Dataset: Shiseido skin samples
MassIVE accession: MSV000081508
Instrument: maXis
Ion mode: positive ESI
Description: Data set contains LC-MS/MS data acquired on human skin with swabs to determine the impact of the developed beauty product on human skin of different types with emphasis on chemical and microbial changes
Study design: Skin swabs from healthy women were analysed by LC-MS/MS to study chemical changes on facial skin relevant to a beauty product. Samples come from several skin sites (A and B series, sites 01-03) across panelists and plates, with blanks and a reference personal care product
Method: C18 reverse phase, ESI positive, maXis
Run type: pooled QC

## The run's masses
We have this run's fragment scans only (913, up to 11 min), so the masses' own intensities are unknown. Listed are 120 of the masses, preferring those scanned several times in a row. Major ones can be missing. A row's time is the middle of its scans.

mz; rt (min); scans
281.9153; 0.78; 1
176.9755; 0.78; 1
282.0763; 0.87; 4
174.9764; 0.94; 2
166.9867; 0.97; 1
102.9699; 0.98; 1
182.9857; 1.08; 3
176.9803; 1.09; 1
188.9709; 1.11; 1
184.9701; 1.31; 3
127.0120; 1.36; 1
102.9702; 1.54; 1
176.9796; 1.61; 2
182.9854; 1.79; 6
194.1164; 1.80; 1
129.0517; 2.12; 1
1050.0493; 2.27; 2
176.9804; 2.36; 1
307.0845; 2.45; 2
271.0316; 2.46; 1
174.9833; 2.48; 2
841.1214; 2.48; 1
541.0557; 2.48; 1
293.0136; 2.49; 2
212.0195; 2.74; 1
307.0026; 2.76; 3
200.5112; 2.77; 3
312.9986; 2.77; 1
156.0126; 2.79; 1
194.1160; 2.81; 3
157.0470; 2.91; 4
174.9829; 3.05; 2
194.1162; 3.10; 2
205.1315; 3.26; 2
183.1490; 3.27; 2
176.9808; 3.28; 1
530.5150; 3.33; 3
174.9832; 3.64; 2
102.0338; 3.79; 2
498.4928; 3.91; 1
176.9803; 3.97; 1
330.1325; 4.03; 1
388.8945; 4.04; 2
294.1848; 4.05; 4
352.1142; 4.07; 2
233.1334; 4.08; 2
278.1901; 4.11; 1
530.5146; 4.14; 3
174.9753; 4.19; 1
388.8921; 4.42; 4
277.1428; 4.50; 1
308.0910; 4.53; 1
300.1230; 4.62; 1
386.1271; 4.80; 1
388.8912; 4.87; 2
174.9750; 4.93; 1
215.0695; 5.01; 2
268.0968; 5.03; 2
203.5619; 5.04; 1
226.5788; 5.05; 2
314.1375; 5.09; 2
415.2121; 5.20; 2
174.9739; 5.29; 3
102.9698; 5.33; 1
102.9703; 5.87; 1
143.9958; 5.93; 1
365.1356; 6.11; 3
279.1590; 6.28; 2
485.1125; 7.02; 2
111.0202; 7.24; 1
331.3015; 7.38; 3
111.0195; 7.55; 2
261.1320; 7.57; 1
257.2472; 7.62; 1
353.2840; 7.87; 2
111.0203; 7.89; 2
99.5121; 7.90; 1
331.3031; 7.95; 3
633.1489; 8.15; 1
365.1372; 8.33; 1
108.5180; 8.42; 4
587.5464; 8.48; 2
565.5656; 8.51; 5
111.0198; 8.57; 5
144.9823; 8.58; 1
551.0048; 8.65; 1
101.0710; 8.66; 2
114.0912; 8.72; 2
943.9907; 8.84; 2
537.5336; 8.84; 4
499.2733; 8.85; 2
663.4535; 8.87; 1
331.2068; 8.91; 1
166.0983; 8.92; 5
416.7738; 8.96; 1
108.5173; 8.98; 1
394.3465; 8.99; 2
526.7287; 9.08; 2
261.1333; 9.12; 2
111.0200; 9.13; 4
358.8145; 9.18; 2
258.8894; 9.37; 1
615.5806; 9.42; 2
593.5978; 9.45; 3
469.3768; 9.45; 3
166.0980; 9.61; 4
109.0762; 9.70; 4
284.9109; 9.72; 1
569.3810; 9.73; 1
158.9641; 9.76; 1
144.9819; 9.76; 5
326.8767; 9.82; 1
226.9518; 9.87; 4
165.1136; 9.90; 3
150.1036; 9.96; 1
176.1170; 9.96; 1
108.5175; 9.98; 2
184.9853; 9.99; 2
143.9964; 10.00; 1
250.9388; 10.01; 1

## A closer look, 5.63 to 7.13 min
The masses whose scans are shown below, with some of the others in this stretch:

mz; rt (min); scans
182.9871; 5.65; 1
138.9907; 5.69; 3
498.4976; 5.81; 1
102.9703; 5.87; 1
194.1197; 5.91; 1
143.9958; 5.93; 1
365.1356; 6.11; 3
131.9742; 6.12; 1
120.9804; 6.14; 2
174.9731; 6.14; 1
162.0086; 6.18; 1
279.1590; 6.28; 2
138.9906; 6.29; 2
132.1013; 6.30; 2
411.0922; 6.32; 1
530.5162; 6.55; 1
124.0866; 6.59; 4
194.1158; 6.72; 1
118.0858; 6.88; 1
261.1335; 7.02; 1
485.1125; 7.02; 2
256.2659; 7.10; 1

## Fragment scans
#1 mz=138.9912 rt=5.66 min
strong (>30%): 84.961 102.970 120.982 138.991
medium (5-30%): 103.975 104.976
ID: Reads as calcium adduct ion (CaCH7O5+).

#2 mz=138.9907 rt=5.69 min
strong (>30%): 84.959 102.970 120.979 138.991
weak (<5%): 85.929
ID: Reads as calcium adduct ion (CaCH7O5+).

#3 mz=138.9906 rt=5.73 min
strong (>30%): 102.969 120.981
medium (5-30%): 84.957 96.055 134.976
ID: Reads as calcium adduct ion (CaCH7O5+). This scan alone may not settle the call.

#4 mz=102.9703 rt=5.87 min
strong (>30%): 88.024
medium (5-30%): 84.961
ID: Reads as inorganic or metal-containing ion. This scan alone may not settle the call.

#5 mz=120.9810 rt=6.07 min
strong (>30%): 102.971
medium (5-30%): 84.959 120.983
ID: Reads as calcium adduct ion (CaCH5O4+). This scan alone may not settle the call.

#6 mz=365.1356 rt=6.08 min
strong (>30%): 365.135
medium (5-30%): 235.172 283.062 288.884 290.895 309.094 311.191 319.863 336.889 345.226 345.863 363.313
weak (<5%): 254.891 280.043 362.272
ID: Best ion formula, uncertain: C20H22NaO5+. This ion alone may not settle the call.

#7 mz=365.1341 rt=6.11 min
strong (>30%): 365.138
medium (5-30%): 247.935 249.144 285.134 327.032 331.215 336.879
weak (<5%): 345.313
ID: Best ion formula, uncertain: C20H22NaO5+. This ion alone may not settle the call.

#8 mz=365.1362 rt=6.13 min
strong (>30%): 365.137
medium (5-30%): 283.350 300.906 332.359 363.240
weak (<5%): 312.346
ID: The ion is C20H22NaO5+. This ion alone may not settle the call.

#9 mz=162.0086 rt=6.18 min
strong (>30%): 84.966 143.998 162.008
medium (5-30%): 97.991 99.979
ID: Reads as inorganic or metal-containing ion. This scan alone may not settle the call.

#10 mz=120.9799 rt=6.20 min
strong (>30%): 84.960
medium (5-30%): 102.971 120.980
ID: Reads as inorganic or metal-containing ion. This scan alone may not settle the call.

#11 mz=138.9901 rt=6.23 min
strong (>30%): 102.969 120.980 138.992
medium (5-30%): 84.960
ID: Reads as calcium adduct ion (CaCH7O5+). This scan alone may not settle the call.

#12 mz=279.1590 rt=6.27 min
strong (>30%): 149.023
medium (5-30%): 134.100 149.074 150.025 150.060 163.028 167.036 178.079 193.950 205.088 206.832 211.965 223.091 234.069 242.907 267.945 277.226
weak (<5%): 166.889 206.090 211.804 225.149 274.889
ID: Likely formula C16H22O4 ([M+H]+, ion C16H23O4+). Class: Benzene and substituted derivatives. This scan alone may not settle the call.
Ranked candidates for C16H22O4 [M+H]+:
  Dibutyl phthalate, CCCCOC(=O)c1ccccc1C(=O)OCCCC 9%
  2-O-butan-2-yl 1-O-butyl benzene-1,2-dicarboxylate, CCCCOC(=O)c1ccccc1C(=O)OC(C)CC 5%
  Diisobutyl phthalate, CC(C)COC(=O)c1ccccc1C(=O)OCC(C)C 3%
  Octyl hydrogen phthalate, CCCCCCCCOC(=O)c1ccccc1C(=O)O 3%
  not listed 80%
Annotated peaks:
  205.088 C12H13O3+ (C4H10O lost)
  149.023 C8H5O3+ (C8H18O lost)

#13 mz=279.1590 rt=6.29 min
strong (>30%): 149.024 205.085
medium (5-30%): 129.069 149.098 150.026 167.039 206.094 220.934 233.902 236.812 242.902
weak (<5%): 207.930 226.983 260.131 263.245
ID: Likely formula C16H22O4 ([M+H]+, ion C16H23O4+). Class: Benzene and substituted derivatives. This scan alone may not settle the call.
Ranked candidates for C16H22O4 [M+H]+:
  Dibutyl phthalate, CCCCOC(=O)c1ccccc1C(=O)OCCCC 8%
  di-sec-butyl phthalate, CCC(C)OC(=O)c1ccccc1C(=O)OC(C)CC 7%
  Diisobutyl phthalate, CC(C)COC(=O)c1ccccc1C(=O)OCC(C)C 4%
  not listed 81%
Annotated peaks:
  205.085 C12H13O3+ (C4H10O lost)
  149.098 C10H13O+ (C6H10O3 lost)
  149.024 C8H5O3+ (C8H18O lost)
  129.069 C10H9+ (C6H14O4 lost)

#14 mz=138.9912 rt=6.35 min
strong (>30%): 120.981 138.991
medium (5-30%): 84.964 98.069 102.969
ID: Reads as inorganic or metal-containing ion.

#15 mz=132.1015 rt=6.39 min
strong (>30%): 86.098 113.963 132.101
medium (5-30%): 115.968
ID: The ion is C6H14NO2+.

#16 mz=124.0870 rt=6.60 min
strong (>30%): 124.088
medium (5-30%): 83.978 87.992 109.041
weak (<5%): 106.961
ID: Best ion formula, uncertain: C6H10N3+.

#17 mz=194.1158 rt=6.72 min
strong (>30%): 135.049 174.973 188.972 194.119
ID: Best ion formula, uncertain: C11H16NO2+. This scan alone may not settle the call. Some main peaks are unassigned, so the spectrum may be mixed.

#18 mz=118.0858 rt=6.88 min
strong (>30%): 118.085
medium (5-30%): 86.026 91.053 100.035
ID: Best ion formula, uncertain: C5H12NO2+.

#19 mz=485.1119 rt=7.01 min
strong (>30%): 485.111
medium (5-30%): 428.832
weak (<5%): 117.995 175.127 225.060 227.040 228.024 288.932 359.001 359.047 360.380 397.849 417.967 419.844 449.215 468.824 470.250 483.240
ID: Best ion formula, uncertain: C23H21F3N2NaO3S+. This ion alone may not settle the call.

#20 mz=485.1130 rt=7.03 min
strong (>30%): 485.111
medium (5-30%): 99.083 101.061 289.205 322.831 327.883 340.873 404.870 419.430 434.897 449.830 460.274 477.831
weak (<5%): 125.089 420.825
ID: Best ion formula, uncertain: C23H21F3N2NaO3S+. This ion alone may not settle the call.

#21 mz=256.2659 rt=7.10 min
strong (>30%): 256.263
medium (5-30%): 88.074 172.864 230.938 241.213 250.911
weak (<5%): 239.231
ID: Best ion formula, uncertain: C16H34NO+. This scan alone may not settle the call.

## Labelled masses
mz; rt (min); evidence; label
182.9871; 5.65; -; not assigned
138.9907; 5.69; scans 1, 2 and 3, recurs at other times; probably a calcium adduct ion (perhaps background, or a peak's tail)
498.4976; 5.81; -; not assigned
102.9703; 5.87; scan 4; probably an inorganic or metal-containing ion
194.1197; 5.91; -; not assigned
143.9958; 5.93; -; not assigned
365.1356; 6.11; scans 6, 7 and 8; tentatively C20H22NaO5+
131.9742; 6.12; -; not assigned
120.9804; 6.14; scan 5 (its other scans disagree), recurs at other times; probably a calcium adduct ion (perhaps background, or a peak's tail)
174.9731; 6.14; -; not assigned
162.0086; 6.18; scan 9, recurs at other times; probably an inorganic or metal-containing ion (perhaps background, or a peak's tail)
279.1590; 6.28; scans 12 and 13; probably C16H22O4 [M+H]+
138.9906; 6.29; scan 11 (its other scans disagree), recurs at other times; probably a calcium adduct ion (perhaps background, or a peak's tail)
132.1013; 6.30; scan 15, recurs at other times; probably C6H14NO2+ (perhaps background, or a peak's tail)
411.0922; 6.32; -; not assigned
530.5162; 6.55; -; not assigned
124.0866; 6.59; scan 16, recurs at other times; tentatively C6H10N3+ (perhaps background, or a peak's tail)
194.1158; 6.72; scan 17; tentatively C11H16NO2+ (the spectrum may be mixed)
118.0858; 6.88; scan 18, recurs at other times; tentatively C5H12NO2+ (perhaps background, or a peak's tail)
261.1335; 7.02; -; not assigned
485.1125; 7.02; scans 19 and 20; tentatively C23H21F3N2NaO3S+
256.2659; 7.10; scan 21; tentatively C16H34NO+